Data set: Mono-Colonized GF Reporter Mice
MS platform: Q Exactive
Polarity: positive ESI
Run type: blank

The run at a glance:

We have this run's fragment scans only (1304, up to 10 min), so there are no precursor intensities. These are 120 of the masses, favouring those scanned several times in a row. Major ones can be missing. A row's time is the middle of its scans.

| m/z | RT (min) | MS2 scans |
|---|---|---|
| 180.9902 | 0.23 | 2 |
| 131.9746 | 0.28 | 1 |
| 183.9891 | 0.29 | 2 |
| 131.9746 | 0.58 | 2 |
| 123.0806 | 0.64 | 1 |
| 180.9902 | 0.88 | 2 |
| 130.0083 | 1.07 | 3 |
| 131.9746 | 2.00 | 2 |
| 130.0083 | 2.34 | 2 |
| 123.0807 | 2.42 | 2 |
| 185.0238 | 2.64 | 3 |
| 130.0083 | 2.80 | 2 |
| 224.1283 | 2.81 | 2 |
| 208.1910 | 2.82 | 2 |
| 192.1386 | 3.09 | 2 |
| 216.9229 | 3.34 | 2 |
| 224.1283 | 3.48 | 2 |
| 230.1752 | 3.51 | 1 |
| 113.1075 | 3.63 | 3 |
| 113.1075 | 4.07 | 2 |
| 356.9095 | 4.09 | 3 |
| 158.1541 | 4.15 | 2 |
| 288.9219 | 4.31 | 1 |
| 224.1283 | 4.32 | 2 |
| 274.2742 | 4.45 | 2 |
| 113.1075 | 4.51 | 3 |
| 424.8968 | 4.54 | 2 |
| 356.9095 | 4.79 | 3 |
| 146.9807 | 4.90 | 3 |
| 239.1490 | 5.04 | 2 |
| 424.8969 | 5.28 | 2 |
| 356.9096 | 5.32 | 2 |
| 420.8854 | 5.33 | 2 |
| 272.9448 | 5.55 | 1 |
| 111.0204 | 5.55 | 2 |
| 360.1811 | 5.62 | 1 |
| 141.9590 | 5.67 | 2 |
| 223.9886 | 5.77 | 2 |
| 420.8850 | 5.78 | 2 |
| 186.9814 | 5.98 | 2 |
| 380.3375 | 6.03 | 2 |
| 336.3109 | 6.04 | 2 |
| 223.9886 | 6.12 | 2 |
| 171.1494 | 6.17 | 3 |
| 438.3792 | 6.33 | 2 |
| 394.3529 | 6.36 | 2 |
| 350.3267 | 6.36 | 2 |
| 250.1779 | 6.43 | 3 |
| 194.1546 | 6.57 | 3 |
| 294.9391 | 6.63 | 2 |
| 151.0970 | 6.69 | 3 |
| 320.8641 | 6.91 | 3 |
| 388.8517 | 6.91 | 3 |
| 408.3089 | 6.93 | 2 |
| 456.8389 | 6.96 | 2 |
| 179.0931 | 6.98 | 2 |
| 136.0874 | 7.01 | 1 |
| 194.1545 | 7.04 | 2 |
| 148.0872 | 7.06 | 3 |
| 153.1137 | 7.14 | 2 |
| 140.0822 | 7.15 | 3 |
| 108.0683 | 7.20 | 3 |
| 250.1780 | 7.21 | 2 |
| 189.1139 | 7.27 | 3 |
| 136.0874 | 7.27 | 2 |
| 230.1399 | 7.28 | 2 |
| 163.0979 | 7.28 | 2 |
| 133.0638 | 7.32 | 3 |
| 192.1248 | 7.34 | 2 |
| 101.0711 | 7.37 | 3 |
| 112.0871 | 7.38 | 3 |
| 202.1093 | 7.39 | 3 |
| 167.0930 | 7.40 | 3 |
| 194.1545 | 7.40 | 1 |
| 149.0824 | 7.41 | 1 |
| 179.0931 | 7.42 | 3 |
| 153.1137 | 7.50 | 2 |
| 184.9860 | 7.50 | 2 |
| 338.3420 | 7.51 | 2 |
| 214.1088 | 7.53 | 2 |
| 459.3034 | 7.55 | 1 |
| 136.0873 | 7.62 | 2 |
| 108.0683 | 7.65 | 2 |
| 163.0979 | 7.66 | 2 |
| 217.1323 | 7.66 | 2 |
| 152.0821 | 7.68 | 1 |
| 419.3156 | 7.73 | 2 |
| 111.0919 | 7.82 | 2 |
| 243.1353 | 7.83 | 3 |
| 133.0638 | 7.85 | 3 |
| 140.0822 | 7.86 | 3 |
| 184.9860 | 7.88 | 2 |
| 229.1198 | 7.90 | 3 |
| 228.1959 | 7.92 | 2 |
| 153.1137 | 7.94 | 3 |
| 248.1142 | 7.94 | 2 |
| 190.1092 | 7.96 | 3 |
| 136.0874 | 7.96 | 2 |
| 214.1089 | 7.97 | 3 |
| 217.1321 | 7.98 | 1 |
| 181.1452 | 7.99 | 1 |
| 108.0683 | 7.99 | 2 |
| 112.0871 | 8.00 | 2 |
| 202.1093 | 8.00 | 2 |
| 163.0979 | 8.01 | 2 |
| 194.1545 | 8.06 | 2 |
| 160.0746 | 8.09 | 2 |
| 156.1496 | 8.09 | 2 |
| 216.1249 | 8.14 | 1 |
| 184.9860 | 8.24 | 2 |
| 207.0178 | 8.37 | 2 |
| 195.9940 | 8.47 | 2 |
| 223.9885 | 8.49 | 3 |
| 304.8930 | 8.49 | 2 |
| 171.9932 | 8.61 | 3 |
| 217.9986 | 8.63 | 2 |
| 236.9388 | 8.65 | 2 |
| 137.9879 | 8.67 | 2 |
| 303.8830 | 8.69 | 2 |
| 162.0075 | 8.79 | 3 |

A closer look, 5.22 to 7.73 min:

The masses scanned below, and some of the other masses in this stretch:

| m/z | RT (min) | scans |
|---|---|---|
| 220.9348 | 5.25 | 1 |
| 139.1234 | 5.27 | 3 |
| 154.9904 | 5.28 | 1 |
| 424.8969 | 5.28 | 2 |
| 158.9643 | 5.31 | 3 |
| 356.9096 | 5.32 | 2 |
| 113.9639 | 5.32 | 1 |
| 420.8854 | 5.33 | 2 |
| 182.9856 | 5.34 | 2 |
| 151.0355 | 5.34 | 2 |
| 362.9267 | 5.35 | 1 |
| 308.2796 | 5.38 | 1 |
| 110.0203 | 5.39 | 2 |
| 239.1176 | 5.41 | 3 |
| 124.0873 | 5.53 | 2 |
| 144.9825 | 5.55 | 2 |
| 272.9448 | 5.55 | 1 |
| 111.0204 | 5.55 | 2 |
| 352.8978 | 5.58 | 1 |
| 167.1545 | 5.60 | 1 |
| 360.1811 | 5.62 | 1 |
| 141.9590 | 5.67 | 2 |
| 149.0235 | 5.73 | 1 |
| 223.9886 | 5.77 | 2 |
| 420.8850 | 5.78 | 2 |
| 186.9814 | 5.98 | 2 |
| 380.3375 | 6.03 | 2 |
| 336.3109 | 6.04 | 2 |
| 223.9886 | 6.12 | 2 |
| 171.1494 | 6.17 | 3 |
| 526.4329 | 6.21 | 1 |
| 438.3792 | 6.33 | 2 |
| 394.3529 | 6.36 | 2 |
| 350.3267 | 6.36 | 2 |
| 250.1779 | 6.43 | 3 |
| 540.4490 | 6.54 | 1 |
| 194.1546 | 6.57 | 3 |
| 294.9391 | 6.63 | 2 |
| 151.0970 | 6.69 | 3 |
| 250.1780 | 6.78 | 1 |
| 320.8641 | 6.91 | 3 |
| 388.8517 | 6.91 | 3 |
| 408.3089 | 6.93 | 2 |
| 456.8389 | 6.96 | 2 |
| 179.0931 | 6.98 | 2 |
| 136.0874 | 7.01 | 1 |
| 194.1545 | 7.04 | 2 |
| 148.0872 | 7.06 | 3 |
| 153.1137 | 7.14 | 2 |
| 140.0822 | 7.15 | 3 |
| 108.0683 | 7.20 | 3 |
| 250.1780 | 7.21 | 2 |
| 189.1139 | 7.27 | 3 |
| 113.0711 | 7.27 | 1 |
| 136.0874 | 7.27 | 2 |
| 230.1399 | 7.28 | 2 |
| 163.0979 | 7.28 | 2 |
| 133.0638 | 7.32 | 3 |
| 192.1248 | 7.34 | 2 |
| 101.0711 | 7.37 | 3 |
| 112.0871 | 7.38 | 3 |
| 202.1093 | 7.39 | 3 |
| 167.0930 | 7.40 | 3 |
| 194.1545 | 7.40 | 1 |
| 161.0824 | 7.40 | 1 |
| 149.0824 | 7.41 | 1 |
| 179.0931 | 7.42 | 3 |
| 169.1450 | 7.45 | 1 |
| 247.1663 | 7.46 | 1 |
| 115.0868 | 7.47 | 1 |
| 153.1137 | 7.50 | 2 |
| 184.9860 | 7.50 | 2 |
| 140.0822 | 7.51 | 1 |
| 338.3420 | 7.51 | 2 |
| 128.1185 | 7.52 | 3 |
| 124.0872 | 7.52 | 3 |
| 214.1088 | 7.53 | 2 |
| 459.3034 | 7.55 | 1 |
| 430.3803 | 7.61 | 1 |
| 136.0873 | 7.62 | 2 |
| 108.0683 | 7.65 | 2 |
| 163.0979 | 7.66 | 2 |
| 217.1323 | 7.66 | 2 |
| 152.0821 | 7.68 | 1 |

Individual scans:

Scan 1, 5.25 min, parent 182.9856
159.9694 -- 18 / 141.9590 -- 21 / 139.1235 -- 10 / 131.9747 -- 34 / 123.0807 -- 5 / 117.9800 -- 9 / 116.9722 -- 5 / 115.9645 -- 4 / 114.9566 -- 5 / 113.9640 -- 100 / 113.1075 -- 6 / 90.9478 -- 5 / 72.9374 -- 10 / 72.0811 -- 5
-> Reads as inorganic or metal-containing ion. Confidence 0.80.

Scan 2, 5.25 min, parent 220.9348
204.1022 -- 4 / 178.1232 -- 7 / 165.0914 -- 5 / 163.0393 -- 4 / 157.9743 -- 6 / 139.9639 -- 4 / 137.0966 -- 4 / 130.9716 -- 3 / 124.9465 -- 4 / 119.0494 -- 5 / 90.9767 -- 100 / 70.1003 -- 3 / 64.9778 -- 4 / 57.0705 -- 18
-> Reads as inorganic or metal-containing ion. This scan alone may not settle the call. Confidence 0.78.

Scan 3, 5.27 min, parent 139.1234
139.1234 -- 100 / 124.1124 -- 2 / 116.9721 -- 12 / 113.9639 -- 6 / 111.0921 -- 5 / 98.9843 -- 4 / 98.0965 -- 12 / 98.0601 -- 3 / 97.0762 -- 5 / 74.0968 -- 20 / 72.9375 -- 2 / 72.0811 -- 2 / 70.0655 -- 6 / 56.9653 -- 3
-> Ion formula probably C8H15N2+. The call may need more than this one scan. Confidence 0.78.
Peaks: 70.0655 C4H8N+ loss of C4H7N; 72.0811 C4H10N+ loss of C4H5N; 74.0968 C4H12N+ loss of C4H3N; 97.0762 C5H9N2+ loss of C3H6; 98.0965 C6H12N+ loss of C2H3N; 111.0921 C6H11N2+ loss of C2H4; 139.1234 precursor

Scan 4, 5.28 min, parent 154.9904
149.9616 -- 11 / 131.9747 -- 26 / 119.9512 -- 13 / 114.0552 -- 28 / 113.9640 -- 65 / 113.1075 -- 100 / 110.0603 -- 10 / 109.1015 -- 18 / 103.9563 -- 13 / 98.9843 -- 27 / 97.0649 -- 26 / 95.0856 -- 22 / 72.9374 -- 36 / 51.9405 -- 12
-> Reads as inorganic or metal-containing ion. This scan alone may not settle the call. Confidence 0.78.

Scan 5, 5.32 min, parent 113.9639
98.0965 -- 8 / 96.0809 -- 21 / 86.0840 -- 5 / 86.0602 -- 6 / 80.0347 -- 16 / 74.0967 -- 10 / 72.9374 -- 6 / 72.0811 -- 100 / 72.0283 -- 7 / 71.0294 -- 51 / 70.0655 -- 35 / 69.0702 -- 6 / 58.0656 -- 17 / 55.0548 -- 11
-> Formula: undetermined. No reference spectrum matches.

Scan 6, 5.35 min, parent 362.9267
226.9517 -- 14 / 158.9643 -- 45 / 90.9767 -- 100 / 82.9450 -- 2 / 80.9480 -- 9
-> Reads as salt cluster ion. Confidence 0.94.

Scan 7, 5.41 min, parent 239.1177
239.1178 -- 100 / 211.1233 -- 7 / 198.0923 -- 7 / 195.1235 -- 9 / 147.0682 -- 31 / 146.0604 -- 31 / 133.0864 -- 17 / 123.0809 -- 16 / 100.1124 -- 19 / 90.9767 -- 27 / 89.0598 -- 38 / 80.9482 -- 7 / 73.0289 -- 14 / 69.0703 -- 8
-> Ion formula probably C15H15N2O+. The call may need more than this one scan.

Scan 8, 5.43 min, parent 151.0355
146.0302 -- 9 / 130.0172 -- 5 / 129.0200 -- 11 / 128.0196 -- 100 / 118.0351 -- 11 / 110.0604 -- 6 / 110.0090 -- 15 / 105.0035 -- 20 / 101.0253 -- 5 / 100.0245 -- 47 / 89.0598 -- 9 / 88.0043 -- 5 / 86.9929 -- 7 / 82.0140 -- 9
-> Reads as magnesium adduct ion (MgC5H7N2O2+). Confidence 0.79.

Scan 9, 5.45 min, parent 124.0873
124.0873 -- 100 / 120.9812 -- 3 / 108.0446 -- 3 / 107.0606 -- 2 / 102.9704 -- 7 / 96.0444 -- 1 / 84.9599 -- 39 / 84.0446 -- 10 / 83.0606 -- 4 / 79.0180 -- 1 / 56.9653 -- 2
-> Ion formula probably C6H10N3+. Possibly formed in the source.

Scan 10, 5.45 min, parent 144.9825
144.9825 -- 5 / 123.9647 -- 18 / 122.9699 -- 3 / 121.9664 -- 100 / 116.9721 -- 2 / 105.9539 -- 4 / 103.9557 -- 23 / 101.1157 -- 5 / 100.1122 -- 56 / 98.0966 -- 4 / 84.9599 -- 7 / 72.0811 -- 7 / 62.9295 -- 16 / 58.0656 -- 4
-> Reads as inorganic or metal-containing ion. Confidence 0.80.

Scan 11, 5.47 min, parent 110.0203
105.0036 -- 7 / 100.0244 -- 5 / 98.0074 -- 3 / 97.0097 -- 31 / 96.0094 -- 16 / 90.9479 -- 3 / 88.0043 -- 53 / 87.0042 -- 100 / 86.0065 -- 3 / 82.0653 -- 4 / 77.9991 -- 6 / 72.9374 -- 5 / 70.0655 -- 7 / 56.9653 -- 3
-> Reads as inorganic or metal-containing ion. Confidence 0.91.

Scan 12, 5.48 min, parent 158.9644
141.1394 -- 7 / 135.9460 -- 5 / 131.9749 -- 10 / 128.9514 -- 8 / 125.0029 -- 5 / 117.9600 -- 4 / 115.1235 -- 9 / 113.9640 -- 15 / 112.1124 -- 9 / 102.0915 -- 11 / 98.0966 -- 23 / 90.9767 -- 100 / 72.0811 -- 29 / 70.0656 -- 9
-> Formula: undetermined. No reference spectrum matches.

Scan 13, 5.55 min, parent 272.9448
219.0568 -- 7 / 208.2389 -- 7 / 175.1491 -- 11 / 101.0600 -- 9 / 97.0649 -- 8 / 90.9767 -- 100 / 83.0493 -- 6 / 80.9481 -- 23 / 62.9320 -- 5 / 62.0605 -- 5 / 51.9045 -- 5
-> Reads as inorganic or metal-containing ion. This scan alone may not settle the call. Confidence 0.78.

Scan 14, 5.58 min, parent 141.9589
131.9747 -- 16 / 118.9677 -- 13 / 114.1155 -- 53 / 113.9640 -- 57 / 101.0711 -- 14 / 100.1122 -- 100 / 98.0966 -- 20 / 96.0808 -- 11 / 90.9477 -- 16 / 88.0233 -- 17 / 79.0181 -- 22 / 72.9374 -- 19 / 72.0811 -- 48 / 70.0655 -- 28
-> Losses from the precursor: CO to 113.9640. Formula: undetermined. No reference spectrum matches.

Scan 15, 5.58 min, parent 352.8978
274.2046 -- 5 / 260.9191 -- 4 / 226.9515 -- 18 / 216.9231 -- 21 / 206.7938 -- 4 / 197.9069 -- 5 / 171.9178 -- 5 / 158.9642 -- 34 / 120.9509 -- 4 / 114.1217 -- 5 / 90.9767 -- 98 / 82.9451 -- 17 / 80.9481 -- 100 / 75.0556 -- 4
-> Reads as inorganic or metal-containing ion. Confidence 0.80.

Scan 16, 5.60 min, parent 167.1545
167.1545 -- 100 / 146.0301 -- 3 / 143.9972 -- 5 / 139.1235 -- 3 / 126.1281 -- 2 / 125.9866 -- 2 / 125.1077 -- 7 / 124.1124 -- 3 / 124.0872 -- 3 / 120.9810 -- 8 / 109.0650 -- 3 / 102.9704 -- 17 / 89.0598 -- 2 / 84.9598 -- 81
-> Ion formula probably C10H19N2+. The call may need more than this one scan.

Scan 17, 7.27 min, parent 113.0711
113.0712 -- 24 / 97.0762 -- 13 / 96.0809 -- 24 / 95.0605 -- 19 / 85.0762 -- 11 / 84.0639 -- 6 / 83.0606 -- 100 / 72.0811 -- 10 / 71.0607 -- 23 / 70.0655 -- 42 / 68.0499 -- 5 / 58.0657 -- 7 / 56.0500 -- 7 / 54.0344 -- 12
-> C5H9N2O+; most likely C5H8N2O as [M+H]+. No structure assigned. Confidence 0.77.
Peaks: 54.0344 C3H4N+ loss of C2H5NO; 56.0500 C3H6N+ loss of C2H3NO; 58.0657 C3H8N+ loss of C2HNO; 68.0499 C4H6N+ loss of CH3NO; 70.0655 C4H8N+ loss of HNCO; 71.0607 C3H7N2+ loss of C2H2O; 83.0606 C4H7N2+ loss of CH2O; 85.0762 C4H9N2+ loss of CO; 95.0605 C5H7N2+ loss of H2O; 113.0712 precursor

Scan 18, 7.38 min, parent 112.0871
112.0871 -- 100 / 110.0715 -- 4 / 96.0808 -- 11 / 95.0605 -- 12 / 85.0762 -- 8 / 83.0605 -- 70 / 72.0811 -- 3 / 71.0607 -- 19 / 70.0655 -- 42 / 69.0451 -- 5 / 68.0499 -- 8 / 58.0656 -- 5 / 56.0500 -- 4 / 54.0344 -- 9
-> Composition C5H10N3+; not identified further. Confidence 1.00.
Peaks: 54.0344 C3H4N+ loss of C2H6N2; 56.0500 C3H6N+ loss of C2H4N2; 58.0656 C3H8N+ loss of C2H2N2; 68.0499 C4H6N+ loss of CH4N2; 69.0451 C3H5N2+ loss of C2H5N; 70.0655 C4H8N+ loss of CH2N2; 71.0607 C3H7N2+ loss of C2H3N; 72.0811 C4H10N+ loss of CN2; 83.0605 C4H7N2+ loss of CH3N; 85.0762 C4H9N2+ loss of HCN; 95.0605 C5H7N2+ loss of NH3; 112.0871 precursor

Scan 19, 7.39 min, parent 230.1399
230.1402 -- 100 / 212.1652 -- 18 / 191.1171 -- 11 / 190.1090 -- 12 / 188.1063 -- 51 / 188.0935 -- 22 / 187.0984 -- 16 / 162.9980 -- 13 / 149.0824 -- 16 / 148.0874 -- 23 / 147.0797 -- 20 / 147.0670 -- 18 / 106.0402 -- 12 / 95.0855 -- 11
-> Composition C12H16N5+; not identified further. This ion alone may not settle the call. Confidence 0.94.
Peaks: 95.0855 C7H11+; 106.0402 C5H4N3+; 147.0670 C7H7N4+ loss of C5H9N; 147.0797 C8H9N3+•; 148.0874 C8H10N3+ loss of C4H6N2; 149.0824 C7H9N4+ loss of C5H7N; 187.0984 C10H11N4+ loss of C2H5N; 188.0935 C9H10N5+ loss of C3H6; 188.1063 C10H12N4+•; 191.1171 C9H13N5+•; 230.1402 precursor

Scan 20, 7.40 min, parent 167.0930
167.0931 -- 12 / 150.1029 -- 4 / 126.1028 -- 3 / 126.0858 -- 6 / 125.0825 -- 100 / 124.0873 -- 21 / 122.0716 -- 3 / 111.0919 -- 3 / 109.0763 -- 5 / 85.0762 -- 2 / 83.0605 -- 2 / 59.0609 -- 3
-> C7H11N4O+; most likely C7H10N4O as [M+H]+. No structure assigned. Confidence 0.95. Class: Organonitrogen compounds.
Structure candidates for C7H10N4O [M+H]+, most likely first: 6% CC(=O)Nc1nc(C)nc(C)n1 (in silico); 5% CC(=O)Nc1nnc(C)c(C)n1 (in silico); 4% N-[6-(methylamino)pyrimidin-4-yl]acetamide, CNc1cc(NC(C)=O)ncn1; 85% other
Peaks: 109.0763 C6H9N2+ loss of CH2N2O; 124.0873 C6H10N3+ loss of HNCO; 125.0825 C5H9N4+ loss of C2H2O; 167.0931 precursor

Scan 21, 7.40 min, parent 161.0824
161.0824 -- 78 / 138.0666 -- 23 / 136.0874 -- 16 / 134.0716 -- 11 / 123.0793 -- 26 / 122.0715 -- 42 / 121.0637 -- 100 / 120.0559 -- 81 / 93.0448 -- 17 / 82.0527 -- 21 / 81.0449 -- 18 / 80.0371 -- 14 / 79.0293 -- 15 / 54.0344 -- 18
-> Composition C8H9N4+; not identified further. Confidence 1.00.
Peaks: 54.0344 C3H4N+; 79.0293 C4H3N2+ loss of C4H6N2; 80.0371 C4H4N2+•; 81.0449 C4H5N2+ loss of C4H4N2; 93.0448 C5H5N2+ loss of C3H4N2; 120.0559 C6H6N3+ loss of C2H3N; 121.0637 C6H7N3+•; 122.0715 C6H8N3+ loss of C2HN; 134.0716 C7H8N3+ loss of HCN; 161.0824 precursor

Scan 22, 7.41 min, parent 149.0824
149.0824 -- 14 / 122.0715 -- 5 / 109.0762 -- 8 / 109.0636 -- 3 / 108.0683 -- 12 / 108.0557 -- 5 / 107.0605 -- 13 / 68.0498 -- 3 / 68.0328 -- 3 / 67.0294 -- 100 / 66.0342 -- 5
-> Composition C7H9N4+; not identified further. Confidence 1.00.
Peaks: 66.0342 C4H4N+ loss of C3H5N3; 67.0294 C3H3N2+ loss of C4H6N2; 107.0605 C6H7N2+ loss of CH2N2; 108.0557 C5H6N3+ loss of C2H3N; 108.0683 C6H8N2+•; 109.0762 C6H9N2+ loss of CN2; 122.0715 C6H8N3+ loss of HCN; 149.0824 precursor

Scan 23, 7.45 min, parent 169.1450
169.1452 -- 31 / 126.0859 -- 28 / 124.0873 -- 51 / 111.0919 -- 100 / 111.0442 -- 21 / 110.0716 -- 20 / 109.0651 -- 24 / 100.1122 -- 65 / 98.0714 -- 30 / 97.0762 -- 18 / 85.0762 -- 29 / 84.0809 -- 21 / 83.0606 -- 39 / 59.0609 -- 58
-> C8H17N4+; most likely C8H16N4 as [M+H]+. No structure assigned. Confidence 0.81.
Peaks: 59.0609 C2H7N2+; 83.0606 C4H7N2+ loss of C4H10N2; 84.0809 C5H10N+ loss of C3H7N3; 85.0762 C4H9N2+ loss of C4H8N2; 97.0762 C5H9N2+ loss of C3H8N2; 98.0714 C4H8N3+ loss of C4H9N; 100.1122 C6H14N+ loss of C2H3N3; 110.0716 C5H8N3+ loss of C3H9N; 111.0919 C6H11N2+ loss of C2H6N2; 124.0873 C6H10N3+ loss of C2H7N; 169.1452 precursor

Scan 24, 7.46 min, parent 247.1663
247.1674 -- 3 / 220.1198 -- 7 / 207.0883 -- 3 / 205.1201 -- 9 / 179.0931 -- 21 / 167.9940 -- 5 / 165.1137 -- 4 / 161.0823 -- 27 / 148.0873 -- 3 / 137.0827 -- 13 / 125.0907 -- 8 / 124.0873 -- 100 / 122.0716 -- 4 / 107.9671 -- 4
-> Composition C12H19N6+; not identified further. Confidence 0.97.
Peaks: 124.0873 C6H10N3+; 137.0827 C6H9N4+; 161.0823 C8H9N4+ loss of C4H10N2; 205.1201 C9H13N6+ loss of C3H6; 247.1674 precursor

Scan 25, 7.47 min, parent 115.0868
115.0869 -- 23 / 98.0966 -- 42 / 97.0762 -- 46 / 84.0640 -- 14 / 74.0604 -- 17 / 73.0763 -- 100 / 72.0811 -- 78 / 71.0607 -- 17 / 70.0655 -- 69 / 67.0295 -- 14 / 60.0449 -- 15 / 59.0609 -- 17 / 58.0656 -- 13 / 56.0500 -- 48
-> C5H11N2O+; most likely C5H10N2O as [M+H]+. No structure assigned. Confidence 0.91.
Peaks: 56.0500 C3H6N+ loss of C2H5NO; 58.0656 C3H8N+ loss of C2H3NO; 59.0609 C2H7N2+ loss of C3H4O; 60.0449 C2H6NO+ loss of C3H5N; 67.0295 C3H3N2+; 70.0655 C4H8N+ loss of CH3NO; 71.0607 C3H7N2+ loss of C2H4O; 72.0811 C4H10N+ loss of HNCO; 73.0763 C3H9N2+ loss of C2H2O; 74.0604 C3H8NO+ loss of C2H3N; 97.0762 C5H9N2+ loss of H2O; 115.0869 precursor

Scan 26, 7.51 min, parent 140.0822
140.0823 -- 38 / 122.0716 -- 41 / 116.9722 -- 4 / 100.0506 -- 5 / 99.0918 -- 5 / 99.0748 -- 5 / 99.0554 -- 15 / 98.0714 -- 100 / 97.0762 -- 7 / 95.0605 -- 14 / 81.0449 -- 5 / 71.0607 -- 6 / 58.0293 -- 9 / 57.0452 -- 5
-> C6H10N3O+; most likely C6H9N3O as [M+H]+. No structure assigned. Confidence 0.95. Class: Organonitrogen compounds.
Peaks: 57.0452 C2H5N2+ loss of C4H5NO; 58.0293 C2H4NO+ loss of C4H6N2; 71.0607 C3H7N2+ loss of C3H3NO; 81.0449 C4H5N2+ loss of C2H5NO; 95.0605 C5H7N2+ loss of CH3NO; 97.0762 C5H9N2+ loss of HNCO; 98.0714 C4H8N3+ loss of C2H2O; 99.0554 C4H7N2O+ loss of C2H3N; 100.0506 C3H6N3O+ loss of C3H4; 122.0716 C6H8N3+ loss of H2O; 140.0823 precursor

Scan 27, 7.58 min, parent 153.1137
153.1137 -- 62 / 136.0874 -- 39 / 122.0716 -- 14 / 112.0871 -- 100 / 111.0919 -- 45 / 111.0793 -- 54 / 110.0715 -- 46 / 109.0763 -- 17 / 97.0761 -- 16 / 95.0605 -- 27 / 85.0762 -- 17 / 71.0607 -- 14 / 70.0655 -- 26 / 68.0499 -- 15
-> Composition C7H13N4+; not identified further. Confidence 0.98.
Peaks: 68.0499 C4H6N+ loss of C3H7N3; 70.0655 C4H8N+ loss of C3H5N3; 71.0607 C3H7N2+ loss of C4H6N2; 85.0762 C4H9N2+ loss of C3H4N2; 95.0605 C5H7N2+ loss of C2H6N2; 97.0761 C5H9N2+ loss of C2H4N2; 109.0763 C6H9N2+ loss of CH4N2; 110.0715 C5H8N3+ loss of C2H5N; 111.0919 C6H11N2+ loss of CH2N2; 112.0871 C5H10N3+ loss of C2H3N; 122.0716 C6H8N3+ loss of CH5N; 136.0874 C7H10N3+ loss of NH3; 153.1137 precursor

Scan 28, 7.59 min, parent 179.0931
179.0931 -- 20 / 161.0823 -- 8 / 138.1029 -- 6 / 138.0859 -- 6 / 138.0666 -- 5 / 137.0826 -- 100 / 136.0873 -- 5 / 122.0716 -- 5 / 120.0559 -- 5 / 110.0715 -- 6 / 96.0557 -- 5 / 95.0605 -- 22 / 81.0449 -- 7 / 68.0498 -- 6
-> Composition C8H11N4O+; not identified further. Confidence 0.96.
Peaks: 68.0498 C4H6N+; 81.0449 C4H5N2+ loss of C4H6N2O; 95.0605 C5H7N2+ loss of C3H4N2O; 96.0557 C4H6N3+ loss of C4H5NO; 110.0715 C5H8N3+ loss of C3H3NO; 120.0559 C6H6N3+ loss of C2H5NO; 122.0716 C6H8N3+ loss of C2H3NO; 136.0873 C7H10N3+ loss of HNCO; 137.0826 C6H9N4+ loss of C2H2O; 138.0666 C6H8N3O+ loss of C2H3N; 161.0823 C8H9N4+ loss of H2O; 179.0931 precursor

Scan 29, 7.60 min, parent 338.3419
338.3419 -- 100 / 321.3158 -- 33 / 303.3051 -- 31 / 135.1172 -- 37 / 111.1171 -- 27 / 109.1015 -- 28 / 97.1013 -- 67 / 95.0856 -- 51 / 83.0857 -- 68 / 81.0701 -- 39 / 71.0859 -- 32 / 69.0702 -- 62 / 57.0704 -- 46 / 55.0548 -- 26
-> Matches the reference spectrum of FA 22:1 amide: C22H43NO, ion [M+H]+. Double-bond position and branching are not determined. (fatty acid amide).
Peaks: 55.0548 C4H7+; 57.0704 C4H9+; 69.0702 C5H9+; 71.0859 C5H11+; 81.0701 C6H9+; 83.0857 C6H11+; 95.0856 C7H11+; 97.1013 C7H13+; 109.1015 C8H13+; 111.1171 C8H15+; 135.1172 C10H15+; 303.3051 C22H39+ loss of H2O + NH3; 321.3158 C22H41O+ loss of NH3; 338.3419 precursor

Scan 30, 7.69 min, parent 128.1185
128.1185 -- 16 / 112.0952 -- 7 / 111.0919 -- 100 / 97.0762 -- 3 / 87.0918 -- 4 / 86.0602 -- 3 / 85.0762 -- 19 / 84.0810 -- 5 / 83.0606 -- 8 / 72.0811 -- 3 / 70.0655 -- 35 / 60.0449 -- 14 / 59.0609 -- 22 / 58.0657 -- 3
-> Composition C6H14N3+; not identified further. Confidence 1.00.
Structure candidates for C6H13N3 [M+H]+, most likely first: 10% 2-(2-methyl-4,5-dihydroimidazol-1-yl)ethanamine, CC1=NCCN1CCN; 90% other
Peaks: 59.0609 C2H7N2+ loss of C4H7N; 70.0655 C4H8N+ loss of C2H6N2; 83.0606 C4H7N2+ loss of C2H7N; 84.0810 C5H10N+ loss of CH4N2; 85.0762 C4H9N2+ loss of C2H5N; 111.0919 C6H11N2+ loss of NH3; 128.1185 precursor

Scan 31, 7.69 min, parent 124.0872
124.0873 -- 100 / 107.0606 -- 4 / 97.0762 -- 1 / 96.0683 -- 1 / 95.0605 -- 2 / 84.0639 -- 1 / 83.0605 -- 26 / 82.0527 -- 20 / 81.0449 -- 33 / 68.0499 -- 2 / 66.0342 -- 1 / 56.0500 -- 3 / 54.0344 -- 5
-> Composition C6H10N3+; not identified further. Confidence 1.00.
Peaks: 54.0344 C3H4N+ loss of C3H6N2; 56.0500 C3H6N+ loss of C3H4N2; 68.0499 C4H6N+ loss of C2H4N2; 81.0449 C4H5N2+ loss of C2H5N; 83.0605 C4H7N2+ loss of C2H3N; 95.0605 C5H7N2+ loss of CH3N; 107.0606 C6H7N2+ loss of NH3; 124.0873 precursor

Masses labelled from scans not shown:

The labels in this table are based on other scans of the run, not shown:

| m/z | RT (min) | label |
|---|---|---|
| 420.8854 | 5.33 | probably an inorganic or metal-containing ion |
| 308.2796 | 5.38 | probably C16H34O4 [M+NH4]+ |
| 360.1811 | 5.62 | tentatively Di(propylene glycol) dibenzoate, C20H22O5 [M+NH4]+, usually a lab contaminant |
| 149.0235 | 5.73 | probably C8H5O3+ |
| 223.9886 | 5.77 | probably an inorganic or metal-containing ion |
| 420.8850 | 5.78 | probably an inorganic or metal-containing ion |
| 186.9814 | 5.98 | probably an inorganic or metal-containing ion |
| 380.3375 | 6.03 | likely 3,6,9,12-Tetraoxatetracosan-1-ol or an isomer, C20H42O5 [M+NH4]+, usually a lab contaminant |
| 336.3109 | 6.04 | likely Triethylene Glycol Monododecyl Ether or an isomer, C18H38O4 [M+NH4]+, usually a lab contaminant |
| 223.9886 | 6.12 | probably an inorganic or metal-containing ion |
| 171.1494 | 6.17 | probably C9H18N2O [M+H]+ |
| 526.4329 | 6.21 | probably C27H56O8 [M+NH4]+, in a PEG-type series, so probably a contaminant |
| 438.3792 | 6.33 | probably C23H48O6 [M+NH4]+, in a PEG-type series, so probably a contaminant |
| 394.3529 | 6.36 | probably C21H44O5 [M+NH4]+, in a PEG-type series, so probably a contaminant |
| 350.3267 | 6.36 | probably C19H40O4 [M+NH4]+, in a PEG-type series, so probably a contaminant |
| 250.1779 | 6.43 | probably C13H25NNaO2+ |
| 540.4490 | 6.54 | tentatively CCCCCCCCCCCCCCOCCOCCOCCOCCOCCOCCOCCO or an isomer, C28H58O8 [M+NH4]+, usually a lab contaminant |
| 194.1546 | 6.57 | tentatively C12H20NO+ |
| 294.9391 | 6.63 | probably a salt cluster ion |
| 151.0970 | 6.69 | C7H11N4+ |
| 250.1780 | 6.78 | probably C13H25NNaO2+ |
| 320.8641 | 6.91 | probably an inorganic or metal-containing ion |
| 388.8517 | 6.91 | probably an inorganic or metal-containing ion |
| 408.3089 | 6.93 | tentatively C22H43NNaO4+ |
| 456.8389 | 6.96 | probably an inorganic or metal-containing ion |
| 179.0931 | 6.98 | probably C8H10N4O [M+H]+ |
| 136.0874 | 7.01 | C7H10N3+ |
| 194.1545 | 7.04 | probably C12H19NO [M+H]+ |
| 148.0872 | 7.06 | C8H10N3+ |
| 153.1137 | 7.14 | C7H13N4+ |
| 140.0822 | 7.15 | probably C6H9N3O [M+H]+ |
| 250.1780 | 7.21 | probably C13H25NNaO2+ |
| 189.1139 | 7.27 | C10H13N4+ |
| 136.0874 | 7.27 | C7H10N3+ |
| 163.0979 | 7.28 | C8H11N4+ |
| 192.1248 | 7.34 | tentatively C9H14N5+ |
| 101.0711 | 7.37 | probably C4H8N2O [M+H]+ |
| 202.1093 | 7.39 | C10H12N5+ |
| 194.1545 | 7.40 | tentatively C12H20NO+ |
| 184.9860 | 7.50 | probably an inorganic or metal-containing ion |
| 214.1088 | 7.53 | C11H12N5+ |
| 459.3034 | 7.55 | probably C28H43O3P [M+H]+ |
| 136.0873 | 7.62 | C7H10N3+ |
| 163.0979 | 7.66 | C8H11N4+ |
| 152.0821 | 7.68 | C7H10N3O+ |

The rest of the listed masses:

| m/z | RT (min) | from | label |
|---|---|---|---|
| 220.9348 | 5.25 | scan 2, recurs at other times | probably an inorganic or metal-containing ion (perhaps background, or a peak's tail) |
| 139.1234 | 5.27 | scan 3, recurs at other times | tentatively C8H15N2+ (perhaps background, or a peak's tail) |
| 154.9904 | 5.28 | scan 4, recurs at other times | probably an inorganic or metal-containing ion (perhaps background, or a peak's tail) |
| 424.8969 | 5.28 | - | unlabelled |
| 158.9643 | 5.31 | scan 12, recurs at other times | unlabelled (perhaps background, or a peak's tail) |
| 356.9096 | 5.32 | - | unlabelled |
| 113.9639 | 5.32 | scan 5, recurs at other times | unlabelled (perhaps background, or a peak's tail) |
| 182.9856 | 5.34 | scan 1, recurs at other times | probably an inorganic or metal-containing ion (perhaps background, or a peak's tail) |
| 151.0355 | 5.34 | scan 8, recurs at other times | probably a magnesium adduct ion (perhaps background, or a peak's tail) |
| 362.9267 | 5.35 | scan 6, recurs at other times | probably a salt cluster ion (perhaps background, or a peak's tail) |
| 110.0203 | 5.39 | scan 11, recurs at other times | probably an inorganic or metal-containing ion (perhaps background, or a peak's tail) |
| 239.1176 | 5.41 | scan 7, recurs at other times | tentatively C15H15N2O+ (perhaps background, or a peak's tail) |
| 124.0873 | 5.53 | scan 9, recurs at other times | tentatively C6H10N3+ (perhaps background, or a peak's tail) |
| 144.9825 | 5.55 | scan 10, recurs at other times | probably an inorganic or metal-containing ion (perhaps background, or a peak's tail) |
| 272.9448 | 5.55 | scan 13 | probably an inorganic or metal-containing ion |
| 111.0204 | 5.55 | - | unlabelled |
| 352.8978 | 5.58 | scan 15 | probably an inorganic or metal-containing ion |
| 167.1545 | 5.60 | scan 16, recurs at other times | tentatively C10H19N2+ (perhaps background, or a peak's tail) |
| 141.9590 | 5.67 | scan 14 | unlabelled |
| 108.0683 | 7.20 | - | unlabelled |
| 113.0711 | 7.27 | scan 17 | probably C5H8N2O [M+H]+ |
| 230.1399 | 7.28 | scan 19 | probably C12H16N5+ |
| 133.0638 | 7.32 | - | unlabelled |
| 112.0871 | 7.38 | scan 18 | C5H10N3+ |
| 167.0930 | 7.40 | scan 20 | probably C7H10N4O [M+H]+ |
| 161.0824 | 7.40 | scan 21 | C8H9N4+ |
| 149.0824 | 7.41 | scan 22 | C7H9N4+ |
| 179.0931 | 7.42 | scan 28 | C8H11N4O+ |
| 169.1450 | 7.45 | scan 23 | probably C8H16N4 [M+H]+ |
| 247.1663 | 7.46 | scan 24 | C12H19N6+ |
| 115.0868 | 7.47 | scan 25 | probably C5H10N2O [M+H]+ |
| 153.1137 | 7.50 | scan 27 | C7H13N4+ |
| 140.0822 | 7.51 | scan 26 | probably C6H9N3O [M+H]+ |
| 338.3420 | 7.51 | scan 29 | putatively FA 22:1 amide, C22H43NO [M+H]+, usually a lab contaminant |
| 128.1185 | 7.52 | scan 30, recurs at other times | C6H14N3+ (perhaps background, or a peak's tail) |
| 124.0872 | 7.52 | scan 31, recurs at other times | C6H10N3+ (perhaps background, or a peak's tail) |
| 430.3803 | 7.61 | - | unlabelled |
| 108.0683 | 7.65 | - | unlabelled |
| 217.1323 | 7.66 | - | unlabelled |